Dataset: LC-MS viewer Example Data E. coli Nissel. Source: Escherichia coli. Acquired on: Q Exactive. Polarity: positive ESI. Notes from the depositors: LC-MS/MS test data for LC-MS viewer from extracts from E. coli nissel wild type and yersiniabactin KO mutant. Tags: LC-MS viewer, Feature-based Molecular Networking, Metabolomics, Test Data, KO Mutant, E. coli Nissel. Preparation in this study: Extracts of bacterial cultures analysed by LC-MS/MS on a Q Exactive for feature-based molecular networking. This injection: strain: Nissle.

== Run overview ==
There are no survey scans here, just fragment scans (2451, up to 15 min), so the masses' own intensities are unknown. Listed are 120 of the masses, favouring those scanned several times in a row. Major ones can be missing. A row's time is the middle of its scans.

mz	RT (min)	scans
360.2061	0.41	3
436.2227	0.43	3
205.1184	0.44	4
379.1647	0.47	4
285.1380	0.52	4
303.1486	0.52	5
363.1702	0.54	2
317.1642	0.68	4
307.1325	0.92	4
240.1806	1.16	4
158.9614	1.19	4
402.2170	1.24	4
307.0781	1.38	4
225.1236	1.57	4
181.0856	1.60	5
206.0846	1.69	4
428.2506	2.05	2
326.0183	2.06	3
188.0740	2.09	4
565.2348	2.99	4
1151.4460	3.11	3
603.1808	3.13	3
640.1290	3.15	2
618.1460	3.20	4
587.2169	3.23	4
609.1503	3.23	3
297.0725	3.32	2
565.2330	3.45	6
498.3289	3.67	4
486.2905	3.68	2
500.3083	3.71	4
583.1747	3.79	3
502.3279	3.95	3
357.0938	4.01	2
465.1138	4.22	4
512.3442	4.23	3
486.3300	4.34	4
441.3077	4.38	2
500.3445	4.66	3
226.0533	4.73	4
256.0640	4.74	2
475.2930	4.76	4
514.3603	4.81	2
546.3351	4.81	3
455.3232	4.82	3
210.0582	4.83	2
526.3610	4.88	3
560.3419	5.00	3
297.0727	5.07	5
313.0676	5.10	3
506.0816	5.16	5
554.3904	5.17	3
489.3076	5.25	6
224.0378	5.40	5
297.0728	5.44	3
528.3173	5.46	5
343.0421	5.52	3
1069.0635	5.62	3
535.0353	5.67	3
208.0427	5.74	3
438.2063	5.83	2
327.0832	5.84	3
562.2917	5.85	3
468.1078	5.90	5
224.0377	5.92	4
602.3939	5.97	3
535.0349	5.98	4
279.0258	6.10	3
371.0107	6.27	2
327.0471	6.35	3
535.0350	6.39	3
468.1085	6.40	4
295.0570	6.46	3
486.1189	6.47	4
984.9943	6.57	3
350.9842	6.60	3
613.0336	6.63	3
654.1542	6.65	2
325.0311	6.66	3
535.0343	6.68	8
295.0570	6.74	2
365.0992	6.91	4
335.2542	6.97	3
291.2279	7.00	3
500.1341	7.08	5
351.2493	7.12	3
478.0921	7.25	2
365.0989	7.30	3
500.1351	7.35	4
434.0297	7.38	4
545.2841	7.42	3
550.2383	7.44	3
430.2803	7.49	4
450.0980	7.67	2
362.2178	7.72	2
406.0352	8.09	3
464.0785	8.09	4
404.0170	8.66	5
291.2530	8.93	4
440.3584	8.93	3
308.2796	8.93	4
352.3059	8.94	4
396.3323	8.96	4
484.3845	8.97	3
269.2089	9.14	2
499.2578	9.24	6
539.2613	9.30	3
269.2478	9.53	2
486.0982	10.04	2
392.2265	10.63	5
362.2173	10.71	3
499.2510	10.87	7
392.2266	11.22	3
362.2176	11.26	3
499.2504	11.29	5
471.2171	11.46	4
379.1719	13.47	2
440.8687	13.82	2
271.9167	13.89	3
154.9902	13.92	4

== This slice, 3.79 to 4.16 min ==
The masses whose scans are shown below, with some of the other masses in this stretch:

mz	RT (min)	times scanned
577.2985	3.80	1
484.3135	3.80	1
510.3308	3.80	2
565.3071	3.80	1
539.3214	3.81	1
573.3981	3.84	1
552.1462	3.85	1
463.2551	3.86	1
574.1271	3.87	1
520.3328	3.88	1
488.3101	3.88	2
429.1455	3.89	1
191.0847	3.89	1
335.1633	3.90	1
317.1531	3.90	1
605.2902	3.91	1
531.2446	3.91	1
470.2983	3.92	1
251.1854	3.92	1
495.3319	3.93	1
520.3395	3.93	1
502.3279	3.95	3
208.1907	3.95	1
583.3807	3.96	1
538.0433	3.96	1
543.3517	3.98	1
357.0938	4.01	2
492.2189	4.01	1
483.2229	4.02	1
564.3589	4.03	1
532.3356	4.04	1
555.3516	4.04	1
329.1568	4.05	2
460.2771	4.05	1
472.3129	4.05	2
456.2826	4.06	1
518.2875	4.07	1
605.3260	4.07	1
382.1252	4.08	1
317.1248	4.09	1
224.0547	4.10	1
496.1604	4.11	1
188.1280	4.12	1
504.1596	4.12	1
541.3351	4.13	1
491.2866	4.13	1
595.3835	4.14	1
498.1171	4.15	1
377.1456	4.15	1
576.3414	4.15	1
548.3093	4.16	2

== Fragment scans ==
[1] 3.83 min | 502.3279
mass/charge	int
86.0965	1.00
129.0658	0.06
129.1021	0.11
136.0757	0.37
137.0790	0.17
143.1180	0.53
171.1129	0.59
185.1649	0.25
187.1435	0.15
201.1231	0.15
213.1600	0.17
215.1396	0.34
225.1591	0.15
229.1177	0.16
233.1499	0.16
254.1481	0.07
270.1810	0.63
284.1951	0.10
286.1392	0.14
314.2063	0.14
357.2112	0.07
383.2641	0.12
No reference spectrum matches. Candidate ion formulas, none certain: C28H44N3O5+, score 0.26. Fragments with one fitting formula: 143.1180 C7H15N2O+, 129.0658 C5H9N2O2+, 86.0965 C5H12N+. Commonly read as 86.0965 (leucine or isoleucine immonium), though other structures fit.

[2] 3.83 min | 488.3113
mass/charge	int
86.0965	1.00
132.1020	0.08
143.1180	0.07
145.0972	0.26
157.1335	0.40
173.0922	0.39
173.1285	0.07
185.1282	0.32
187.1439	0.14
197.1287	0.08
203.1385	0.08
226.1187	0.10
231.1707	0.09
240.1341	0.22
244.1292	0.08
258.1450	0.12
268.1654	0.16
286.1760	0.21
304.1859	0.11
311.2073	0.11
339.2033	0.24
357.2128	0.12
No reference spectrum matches. Candidate ion formulas, none certain: C27H42N3O5+, score 0.62. Top candidate: [M+H]+ of C27H41N3O5. If C27H42N3O5+: peaks explained: 304.1859 C13H26N3O5+, 286.1760 C13H24N3O4+, 268.1654 C13H22N3O3+, 258.1450 C11H20N3O4+, 244.1292 C10H18N3O4+, 240.1341 C11H18N3O3+, 231.1707 C11H23N2O3+, 226.1187 C10H16N3O3+, 203.1385 C9H19N2O3+, 197.1287 C10H17N2O2+, 187.1439 C9H19N2O2+, 185.1282 C9H17N2O2+, 173.1285 C8H17N2O2+, 173.0922 C7H13N2O3+, 157.1335 C8H17N2O+, 145.0972 C6H13N2O2+, 143.1180 C7H15N2O+, 132.1020 C6H14NO2+, 86.0965 C5H12N+.

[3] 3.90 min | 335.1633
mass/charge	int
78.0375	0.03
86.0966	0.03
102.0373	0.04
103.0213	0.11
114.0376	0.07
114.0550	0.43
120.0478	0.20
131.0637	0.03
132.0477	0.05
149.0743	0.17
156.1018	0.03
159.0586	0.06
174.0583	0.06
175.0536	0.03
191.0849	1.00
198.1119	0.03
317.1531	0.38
Ion formula probably C14H27N2O5S+. This ion alone may not settle the call.
Peaks:
- 102.0373 C4H8NS+
- 103.0213 C4H7OS+
- 114.0376 C5H8NS+
- 114.0550 C5H8NO2+
- 120.0478 C4H10NOS+
- 132.0477 C5H10NOS+
- 149.0743 C5H13N2OS+
- 159.0586 C6H11N2OS+
- 174.0583 C7H12NO2S+
- 191.0849 C7H15N2O2S+
- 317.1531 C14H25N2O4S+ (loss of H2O)

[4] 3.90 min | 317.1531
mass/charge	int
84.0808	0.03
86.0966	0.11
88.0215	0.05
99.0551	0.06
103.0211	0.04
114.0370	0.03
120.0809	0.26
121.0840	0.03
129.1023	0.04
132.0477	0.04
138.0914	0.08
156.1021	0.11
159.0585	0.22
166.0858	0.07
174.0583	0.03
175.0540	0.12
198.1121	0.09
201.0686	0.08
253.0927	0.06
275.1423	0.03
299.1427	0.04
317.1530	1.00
Ion formula probably C14H25N2O4S+.
Peaks:
- 84.0808 C5H10N+
- 86.0966 C5H12N+
- 88.0215 C3H6NS+
- 99.0551 C4H7N2O+
- 103.0211 C4H7OS+
- 114.0370 C5H8NS+
- 120.0809 C8H10N+
- 129.1023 C6H13N2O+
- 132.0477 C5H10NOS+
- 138.0914 C8H12NO+
- 156.1021 C8H14NO2+
- 159.0585 C6H11N2OS+
- 166.0858 C9H12NO2+
- 174.0583 C7H12NO2S+
- 175.0540 C6H11N2O2S+
- 198.1121 C10H16NO3+
- 201.0686 C8H13N2O2S+
- 275.1423 C12H23N2O3S+ (loss of C2H2O)
- 299.1427 C14H23N2O3S+ (loss of H2O)
- 317.1530 precursor

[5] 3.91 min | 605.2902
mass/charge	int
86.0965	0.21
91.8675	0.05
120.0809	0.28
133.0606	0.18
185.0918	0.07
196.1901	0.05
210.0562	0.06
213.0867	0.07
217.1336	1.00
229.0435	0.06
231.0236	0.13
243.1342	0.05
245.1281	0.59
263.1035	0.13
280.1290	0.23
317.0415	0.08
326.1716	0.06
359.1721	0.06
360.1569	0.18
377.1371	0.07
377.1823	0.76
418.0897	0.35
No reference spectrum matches. No formula scored well. Fragments with one fitting formula: 120.0809 C8H10N+, 86.0965 C5H12N+. Commonly read as 120.0809 (phenylalanine immonium), 86.0965 (leucine or isoleucine immonium), though other structures fit.

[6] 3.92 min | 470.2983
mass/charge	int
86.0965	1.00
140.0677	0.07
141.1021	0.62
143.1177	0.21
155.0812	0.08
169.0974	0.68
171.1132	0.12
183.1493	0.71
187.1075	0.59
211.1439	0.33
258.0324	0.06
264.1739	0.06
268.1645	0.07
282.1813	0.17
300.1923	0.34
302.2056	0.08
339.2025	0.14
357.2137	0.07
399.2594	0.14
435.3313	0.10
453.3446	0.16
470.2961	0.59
Ion formula probably C22H40N5O6+.
Peaks:
- 86.0965 C5H12N+
- 141.1021 C7H13N2O+
- 143.1177 C7H15N2O+
- 155.0812 C7H11N2O2+
- 169.0974 C8H13N2O2+
- 171.1132 C8H15N2O2+
- 183.1493 C10H19N2O+
- 187.1075 C8H15N2O3+
- 211.1439 C11H19N2O2+
- 264.1739 C19H22N+
- 268.1645 C13H22N3O3+
- 282.1813 C14H24N3O3+
- 300.1923 C14H26N3O4+
- 339.2025 C16H27N4O4+
- 357.2137 C16H29N4O5+
- 399.2594 C19H35N4O5+ (loss of C3H5NO)
- 470.2961 precursor

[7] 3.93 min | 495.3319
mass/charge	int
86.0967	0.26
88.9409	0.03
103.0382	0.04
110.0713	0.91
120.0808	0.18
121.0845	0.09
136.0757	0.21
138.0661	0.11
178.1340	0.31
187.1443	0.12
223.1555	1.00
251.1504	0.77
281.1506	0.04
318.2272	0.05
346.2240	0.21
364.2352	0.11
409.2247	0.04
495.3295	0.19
Ion C24H43N6O5+, likely [M+H]+ of C24H42N6O5; structure open.
Peaks:
- 86.0967 C5H12N+
- 110.0713 C5H8N3+
- 120.0808 C8H10N+
- 136.0757 C8H10NO+
- 138.0661 C6H8N3O+
- 178.1340 C10H16N3+
- 187.1443 C9H19N2O2+
- 223.1555 C11H19N4O+
- 251.1504 C12H19N4O2+
- 281.1506 C14H21N2O4+
- 346.2240 C18H28N5O2+
- 364.2352 C18H30N5O3+
- 495.3295 precursor

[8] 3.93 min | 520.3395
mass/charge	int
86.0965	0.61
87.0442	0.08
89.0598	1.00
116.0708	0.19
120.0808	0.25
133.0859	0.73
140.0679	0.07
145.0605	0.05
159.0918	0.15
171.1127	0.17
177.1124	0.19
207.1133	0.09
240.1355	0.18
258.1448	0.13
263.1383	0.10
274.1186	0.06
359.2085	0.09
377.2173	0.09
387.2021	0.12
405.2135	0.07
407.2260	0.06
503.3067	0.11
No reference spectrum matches. No formula scored well. Fragments with one fitting formula: 159.0918 C10H11N2+, 120.0808 C8H10N+, 116.0708 C5H10NO2+, 89.0598 C4H9O2+, 87.0442 C4H7O2+, 86.0965 C5H12N+. Commonly read as 120.0808 (phenylalanine immonium), 89.0598 (polyethylene glycol unit), 86.0965 (leucine or isoleucine immonium), though other structures fit.

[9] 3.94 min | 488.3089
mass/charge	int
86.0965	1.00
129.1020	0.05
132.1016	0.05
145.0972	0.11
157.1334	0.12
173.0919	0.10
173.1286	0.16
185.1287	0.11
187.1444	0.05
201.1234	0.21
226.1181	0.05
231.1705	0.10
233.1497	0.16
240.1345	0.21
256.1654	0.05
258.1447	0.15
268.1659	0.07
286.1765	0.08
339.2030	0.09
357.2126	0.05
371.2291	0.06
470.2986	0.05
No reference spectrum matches. Candidate ion formulas, none certain: C22H42N5O7+, score 0.21. Fragments with one fitting formula: 173.0919 C7H13N2O3+, 145.0972 C6H13N2O2+, 86.0965 C5H12N+. Commonly read as 86.0965 (leucine or isoleucine immonium), though other structures fit.

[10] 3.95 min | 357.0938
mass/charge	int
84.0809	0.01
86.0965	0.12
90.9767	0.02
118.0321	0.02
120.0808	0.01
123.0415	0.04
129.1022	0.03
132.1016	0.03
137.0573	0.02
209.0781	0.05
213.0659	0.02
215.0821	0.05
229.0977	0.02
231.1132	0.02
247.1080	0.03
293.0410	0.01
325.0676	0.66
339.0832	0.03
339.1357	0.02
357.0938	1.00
Ion formula probably C15H21N2O4S2+.
Peaks:
- 86.0965 C5H12N+
- 129.1022 C6H13N2O+
- 132.1016 C6H14NO2+
- 209.0781 C7H17N2OS2+
- 215.0821 C12H11N2O2+
- 247.1080 C13H15N2O3+
- 325.0676 C14H17N2O3S2+ (loss of CH4O)
- 339.0832 C15H19N2O3S2+ (loss of H2O)
- 357.0938 precursor
Ranked candidates for C15H20N2O4S2 [M+H]+:
- bisdethiobis(methylthio)gliotoxin, CSC1(CO)C(=O)N2C3C(=CC=CC3O)CC2(SC)C(=O)N1C (7%)
- COCCN1C(=S)N(c2ccccc2OC)C2CS(=O)(=O)CC21 (4%)
- not listed (89%)

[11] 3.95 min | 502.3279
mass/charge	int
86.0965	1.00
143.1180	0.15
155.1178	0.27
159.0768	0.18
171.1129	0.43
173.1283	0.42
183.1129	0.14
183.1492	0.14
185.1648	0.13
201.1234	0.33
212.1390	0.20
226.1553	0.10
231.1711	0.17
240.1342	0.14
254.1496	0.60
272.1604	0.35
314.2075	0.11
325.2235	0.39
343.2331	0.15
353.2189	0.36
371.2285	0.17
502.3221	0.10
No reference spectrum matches. Candidate ion formulas, none certain: C28H44N3O5+, score 0.24. Fragments with one fitting formula: 143.1180 C7H15N2O+, 86.0965 C5H12N+. Commonly read as 86.0965 (leucine or isoleucine immonium), though other structures fit.

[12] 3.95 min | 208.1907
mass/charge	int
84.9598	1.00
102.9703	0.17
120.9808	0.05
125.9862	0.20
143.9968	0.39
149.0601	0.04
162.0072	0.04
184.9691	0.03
Ion formula probably C10H26NO3+. This spectrum alone may not be enough to confirm it. Some main peaks are unassigned, so the spectrum may be mixed.

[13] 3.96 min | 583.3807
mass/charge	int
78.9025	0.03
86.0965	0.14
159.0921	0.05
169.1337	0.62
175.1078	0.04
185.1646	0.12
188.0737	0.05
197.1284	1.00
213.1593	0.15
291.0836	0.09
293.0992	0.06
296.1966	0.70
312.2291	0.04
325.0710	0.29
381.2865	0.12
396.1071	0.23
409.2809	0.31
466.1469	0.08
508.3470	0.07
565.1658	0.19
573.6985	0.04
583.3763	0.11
Ion formula probably C28H51N6O7+.
Peaks:
- 86.0965 C5H12N+
- 159.0921 C10H11N2+
- 169.1337 C9H17N2O+
- 175.1078 C7H15N2O3+
- 185.1646 C10H21N2O+
- 197.1284 C10H17N2O2+
- 213.1593 C11H21N2O2+
- 291.0836 C11H11N6O4+
- 293.0992 C11H13N6O4+
- 296.1966 C15H26N3O3+
- 312.2291 C16H30N3O3+
- 409.2809 C21H37N4O4+
- 508.3470 C26H46N5O5+ (loss of C2H5NO2)
- 583.3763 precursor
Ranked candidates for C28H50N6O7 [M+H]+:
- CC(C)CC(NC(=O)CN)C(=O)N1CCCC1C(=O)NC(C(=O)NC(C(=O)NC(C(=O)O)C(C)C)C(C)C)C(C)C (in silico) (14%)
- CCCC(NC(=O)C(NC(=O)C1CCCN1C(=O)C(NC(=O)C(CCCCN)NC=O)C(C)CC)C(C)C)C(=O)O (in silico) (3%)
- not listed (83%)

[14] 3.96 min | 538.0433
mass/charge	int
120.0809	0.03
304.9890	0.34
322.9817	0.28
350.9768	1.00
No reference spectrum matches. Candidate ion formulas, none certain: C25H16NO11S+, score 0.08.

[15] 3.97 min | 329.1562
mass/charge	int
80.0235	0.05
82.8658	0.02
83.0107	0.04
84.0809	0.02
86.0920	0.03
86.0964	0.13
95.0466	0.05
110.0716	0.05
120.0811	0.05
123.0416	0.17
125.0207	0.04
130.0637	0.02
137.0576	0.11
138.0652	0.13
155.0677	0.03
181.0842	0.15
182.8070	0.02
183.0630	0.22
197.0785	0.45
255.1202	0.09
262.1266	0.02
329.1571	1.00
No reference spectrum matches. No formula scored well. Fragments with one fitting formula: 120.0811 C8H10N+, 86.0964 C5H12N+, 80.0235 C3H2N3+. Commonly read as 86.0964 (leucine or isoleucine immonium), though other structures fit.

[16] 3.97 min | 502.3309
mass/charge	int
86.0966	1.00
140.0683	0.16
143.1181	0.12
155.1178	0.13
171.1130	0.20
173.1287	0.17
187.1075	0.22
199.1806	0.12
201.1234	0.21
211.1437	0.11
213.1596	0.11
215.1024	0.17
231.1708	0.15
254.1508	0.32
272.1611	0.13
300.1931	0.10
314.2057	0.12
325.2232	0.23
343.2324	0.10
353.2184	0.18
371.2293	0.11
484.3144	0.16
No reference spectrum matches. Candidate ion formulas, none certain: C25H48N3O5S+, score 0.12. Fragments with one fitting formula: 171.1130 C8H15N2O2+, 143.1181 C7H15N2O+, 86.0966 C5H12N+. Commonly read as 86.0966 (leucine or isoleucine immonium), though other structures fit.

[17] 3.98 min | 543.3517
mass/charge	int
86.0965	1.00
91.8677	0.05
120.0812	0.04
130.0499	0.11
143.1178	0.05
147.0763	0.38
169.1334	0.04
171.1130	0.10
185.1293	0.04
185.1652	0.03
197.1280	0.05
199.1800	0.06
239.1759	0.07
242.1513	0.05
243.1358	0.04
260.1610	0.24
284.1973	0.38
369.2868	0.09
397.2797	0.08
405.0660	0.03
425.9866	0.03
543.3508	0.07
Ion C25H47N6O7+, likely [M+H]+ of C25H46N6O7; structure open.
Peaks:
- 86.0965 C5H12N+
- 120.0812 C8H10N+
- 130.0499 C5H8NO3+
- 143.1178 C7H15N2O+
- 147.0763 C5H11N2O3+
- 169.1334 C9H17N2O+
- 171.1130 C8H15N2O2+
- 185.1293 C9H17N2O2+
- 197.1280 C10H17N2O2+
- 199.1800 C11H23N2O+
- 239.1759 C13H23N2O2+
- 243.1358 C12H15N6+
- 260.1610 C11H22N3O4+
- 284.1973 C14H26N3O3+
- 369.2868 C19H37N4O3+
- 397.2797 C20H37N4O4+
- 543.3508 precursor

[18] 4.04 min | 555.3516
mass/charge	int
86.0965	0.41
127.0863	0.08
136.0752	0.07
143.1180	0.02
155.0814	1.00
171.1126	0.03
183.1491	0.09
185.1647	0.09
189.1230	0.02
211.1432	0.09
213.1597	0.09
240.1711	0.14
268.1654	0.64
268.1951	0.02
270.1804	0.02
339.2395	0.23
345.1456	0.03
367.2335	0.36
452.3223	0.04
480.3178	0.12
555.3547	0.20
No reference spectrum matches. No formula scored well. Precursor loses C2H5NO2 to 480.3178. Fragments with one fitting formula: 86.0965 C5H12N+. Commonly read as 86.0965 (leucine or isoleucine immonium), though other structures fit.

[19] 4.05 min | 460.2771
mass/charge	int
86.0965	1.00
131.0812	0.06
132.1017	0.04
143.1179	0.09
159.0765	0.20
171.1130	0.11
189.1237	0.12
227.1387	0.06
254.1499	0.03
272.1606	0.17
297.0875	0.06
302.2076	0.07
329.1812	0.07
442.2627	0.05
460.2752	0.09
Ion formula probably C20H38N5O7+.
Peaks:
- 86.0965 C5H12N+
- 131.0812 C5H11N2O2+
- 132.1017 C6H14NO2+
- 143.1179 C7H15N2O+
- 159.0765 C6H11N2O3+
- 171.1130 C8H15N2O2+
- 189.1237 C8H17N2O3+
- 227.1387 C11H19N2O3+
- 272.1606 C12H22N3O4+
- 302.2076 C14H28N3O4+
- 329.1812 C14H25N4O5+
- 460.2752 precursor

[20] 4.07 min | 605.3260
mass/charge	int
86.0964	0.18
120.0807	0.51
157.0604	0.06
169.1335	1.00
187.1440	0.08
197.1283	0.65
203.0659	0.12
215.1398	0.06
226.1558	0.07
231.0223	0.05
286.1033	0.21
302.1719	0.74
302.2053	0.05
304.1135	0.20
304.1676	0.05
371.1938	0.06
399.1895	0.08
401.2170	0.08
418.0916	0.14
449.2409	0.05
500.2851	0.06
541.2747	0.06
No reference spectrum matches. No formula scored well. Fragments with one fitting formula: 157.0604 C6H9N2O3+, 120.0807 C8H10N+, 86.0964 C5H12N+. Commonly read as 120.0807 (phenylalanine immonium), 86.0964 (leucine or isoleucine immonium), though other structures fit.

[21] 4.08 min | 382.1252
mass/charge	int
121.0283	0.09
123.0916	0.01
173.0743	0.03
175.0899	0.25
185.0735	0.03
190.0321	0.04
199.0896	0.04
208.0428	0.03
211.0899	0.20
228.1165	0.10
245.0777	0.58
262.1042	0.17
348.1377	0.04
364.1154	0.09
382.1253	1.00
Ion C17H24N3O3S2+, likely [M+H]+ of C17H23N3O3S2; structure open.
Peaks:
- 121.0283 C7H5O2+
- 173.0743 C7H13N2OS+
- 175.0899 C7H15N2OS+
- 185.0735 C8H13N2OS+
- 190.0321 C10H8NOS+
- 199.0896 C9H15N2OS+
- 208.0428 C10H10NO2S+
- 211.0899 C10H15N2OS+
- 228.1165 C10H18N3OS+
- 245.0777 C10H17N2OS2+
- 262.1042 C10H20N3OS2+
- 348.1377 C17H22N3O3S+ (loss of H2S)
- 364.1154 C17H22N3O2S2+ (loss of H2O)
- 382.1253 precursor

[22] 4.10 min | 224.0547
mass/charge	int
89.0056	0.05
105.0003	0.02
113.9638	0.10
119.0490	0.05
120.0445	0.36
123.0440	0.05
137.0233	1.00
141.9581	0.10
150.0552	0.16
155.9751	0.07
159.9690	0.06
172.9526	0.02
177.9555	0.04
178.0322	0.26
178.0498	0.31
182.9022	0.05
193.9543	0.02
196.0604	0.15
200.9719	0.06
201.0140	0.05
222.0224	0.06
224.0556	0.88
Ion formula probably C10H10NO5+.
Peaks:
- 119.0490 C8H7O+
- 120.0445 C7H6NO+
- 123.0440 C7H7O2+
- 137.0233 C7H5O3+ (loss of C3H5NO2)
- 150.0552 C8H8NO2+ (loss of C2H2O3)
- 178.0498 C9H8NO3+ (loss of CH2O2)
- 196.0604 C9H10NO4+ (loss of CO)
- 224.0556 precursor
Ranked candidates:
- N-(2,3-Dihydroxybenzoyl)-serine, O=C(NC(CO)C(=O)O)c1cccc(O)c1O as [M+H-H2O]+ (8%)
- O=C(O)C1COC(c2cccc(O)c2O)=N1 as [M+H]+ (in silico) (5%)
- not listed (87%)

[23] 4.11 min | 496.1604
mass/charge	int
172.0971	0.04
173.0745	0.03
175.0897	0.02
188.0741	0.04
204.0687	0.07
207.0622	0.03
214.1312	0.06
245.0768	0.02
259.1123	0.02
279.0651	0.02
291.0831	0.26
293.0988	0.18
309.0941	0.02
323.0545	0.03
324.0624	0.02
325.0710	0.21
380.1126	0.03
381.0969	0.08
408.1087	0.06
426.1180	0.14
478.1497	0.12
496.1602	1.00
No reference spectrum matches. No formula scored well. Precursor loses H2O to 478.1497. Fragments with one fitting formula: 172.0971 C8H14NO3+.

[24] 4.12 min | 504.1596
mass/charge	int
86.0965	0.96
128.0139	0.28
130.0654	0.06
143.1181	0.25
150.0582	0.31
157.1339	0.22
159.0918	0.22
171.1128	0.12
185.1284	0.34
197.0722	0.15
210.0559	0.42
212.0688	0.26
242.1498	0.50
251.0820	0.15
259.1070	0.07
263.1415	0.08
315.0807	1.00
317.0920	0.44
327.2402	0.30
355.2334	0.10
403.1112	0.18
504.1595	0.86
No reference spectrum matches. No formula scored well. Fragments with one fitting formula: 159.0918 C10H11N2+, 157.1339 C8H17N2O+, 143.1181 C7H15N2O+, 130.0654 C9H8N+, 86.0965 C5H12N+. Commonly read as 159.0918 (tryptophan immonium), 86.0965 (leucine or isoleucine immonium), though other structures fit.

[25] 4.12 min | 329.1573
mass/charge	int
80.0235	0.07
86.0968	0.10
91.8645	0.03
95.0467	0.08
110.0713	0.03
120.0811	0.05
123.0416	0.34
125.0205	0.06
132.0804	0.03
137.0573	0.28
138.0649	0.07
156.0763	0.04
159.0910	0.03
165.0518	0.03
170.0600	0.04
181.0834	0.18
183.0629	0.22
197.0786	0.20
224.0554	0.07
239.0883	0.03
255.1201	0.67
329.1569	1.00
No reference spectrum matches. No formula scored well. Fragments with one fitting formula: 156.0763 C6H10N3O2+, 120.0811 C8H10N+, 86.0968 C5H12N+, 80.0235 C3H2N3+.

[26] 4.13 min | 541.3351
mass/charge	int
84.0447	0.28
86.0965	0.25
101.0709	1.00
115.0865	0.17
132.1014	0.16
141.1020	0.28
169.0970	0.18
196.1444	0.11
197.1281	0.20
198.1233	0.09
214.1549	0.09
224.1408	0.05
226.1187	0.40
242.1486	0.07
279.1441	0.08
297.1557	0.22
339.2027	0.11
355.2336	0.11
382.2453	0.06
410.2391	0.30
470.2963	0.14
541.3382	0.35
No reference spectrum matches. Candidate ion formulas, none certain: C25H45N6O7+, score 0.09. Fragments with one fitting formula: 115.0865 C5H11N2O+, 101.0709 C4H9N2O+, 86.0965 C5H12N+, 84.0447 C4H6NO+. Commonly read as 86.0965 (leucine or isoleucine immonium), 84.0447 (glutamate or glutamine fragment), though other structures fit.

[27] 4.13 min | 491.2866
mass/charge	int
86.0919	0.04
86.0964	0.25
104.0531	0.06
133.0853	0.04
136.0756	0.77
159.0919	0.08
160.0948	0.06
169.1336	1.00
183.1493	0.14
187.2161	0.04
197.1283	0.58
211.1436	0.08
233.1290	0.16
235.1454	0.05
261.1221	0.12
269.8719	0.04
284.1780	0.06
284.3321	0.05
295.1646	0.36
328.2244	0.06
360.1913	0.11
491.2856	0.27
Ion C25H39N4O6+, likely [M+H]+ of C25H38N4O6; structure open.
Peaks:
- 86.0964 C5H12N+
- 136.0756 C8H10NO+
- 159.0919 C10H11N2+
- 169.1336 C9H17N2O+
- 183.1493 C10H19N2O+
- 187.2161 C11H27N2+
- 197.1283 C10H17N2O2+
- 211.1436 C11H19N2O2+
- 233.1290 C13H17N2O2+
- 235.1454 C13H19N2O2+
- 261.1221 C14H17N2O3+
- 295.1646 C15H23N2O4+
- 360.1913 C19H26N3O4+
- 491.2856 precursor

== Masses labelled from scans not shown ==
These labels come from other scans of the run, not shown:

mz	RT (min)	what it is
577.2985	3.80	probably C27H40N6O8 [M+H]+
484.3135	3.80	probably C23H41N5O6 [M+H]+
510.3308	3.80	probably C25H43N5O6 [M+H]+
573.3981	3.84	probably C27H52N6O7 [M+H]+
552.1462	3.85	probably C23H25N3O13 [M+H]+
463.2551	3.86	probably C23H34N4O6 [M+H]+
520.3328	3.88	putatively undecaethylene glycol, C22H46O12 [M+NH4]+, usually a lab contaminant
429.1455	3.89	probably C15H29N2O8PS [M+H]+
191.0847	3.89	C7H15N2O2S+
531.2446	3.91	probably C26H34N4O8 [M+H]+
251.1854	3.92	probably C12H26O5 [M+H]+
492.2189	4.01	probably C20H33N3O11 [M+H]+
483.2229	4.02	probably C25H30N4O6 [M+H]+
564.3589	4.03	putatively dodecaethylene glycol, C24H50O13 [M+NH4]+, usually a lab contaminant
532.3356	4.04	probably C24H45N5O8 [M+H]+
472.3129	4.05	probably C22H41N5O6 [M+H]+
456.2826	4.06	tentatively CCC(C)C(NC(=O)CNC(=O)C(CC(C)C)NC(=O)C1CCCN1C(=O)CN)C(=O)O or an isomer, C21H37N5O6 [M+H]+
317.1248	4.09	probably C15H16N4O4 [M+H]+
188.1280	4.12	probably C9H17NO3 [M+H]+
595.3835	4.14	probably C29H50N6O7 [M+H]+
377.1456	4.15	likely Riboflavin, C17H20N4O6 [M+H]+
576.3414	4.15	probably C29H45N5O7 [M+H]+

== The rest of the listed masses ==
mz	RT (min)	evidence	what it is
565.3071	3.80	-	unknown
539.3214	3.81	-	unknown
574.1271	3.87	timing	probably [M+Na]+ of the molecule that gives 552.1462 (C23H25N3O13)
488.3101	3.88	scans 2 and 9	unknown
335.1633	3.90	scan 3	tentatively C14H27N2O5S+
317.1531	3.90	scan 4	tentatively C14H25N2O4S+
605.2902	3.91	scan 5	unknown
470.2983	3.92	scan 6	tentatively C22H40N5O6+
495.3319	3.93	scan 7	probably C24H42N6O5 [M+H]+
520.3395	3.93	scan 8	unknown
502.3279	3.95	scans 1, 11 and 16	unknown
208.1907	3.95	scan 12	tentatively C10H26NO3+ (the spectrum may be mixed)
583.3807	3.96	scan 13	tentatively C28H51N6O7+
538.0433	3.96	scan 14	unknown
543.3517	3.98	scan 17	probably C25H46N6O7 [M+H]+
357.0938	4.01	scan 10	tentatively C15H21N2O4S2+
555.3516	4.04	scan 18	unknown
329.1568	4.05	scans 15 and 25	unknown
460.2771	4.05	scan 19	tentatively C20H38N5O7+
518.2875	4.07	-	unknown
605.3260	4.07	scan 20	unknown
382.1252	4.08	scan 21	probably C17H23N3O3S2 [M+H]+
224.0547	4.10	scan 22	tentatively C10H10NO5+
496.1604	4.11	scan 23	unknown
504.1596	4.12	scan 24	unknown
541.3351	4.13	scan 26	unknown
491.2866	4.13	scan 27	probably C25H38N4O6 [M+H]+
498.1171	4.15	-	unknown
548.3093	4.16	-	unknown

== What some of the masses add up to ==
- At 3.85 min, 2 masses probably come from one molecule, C23H25N3O13: 552.1462 [M+H]+ and 574.1271 [M+Na]+.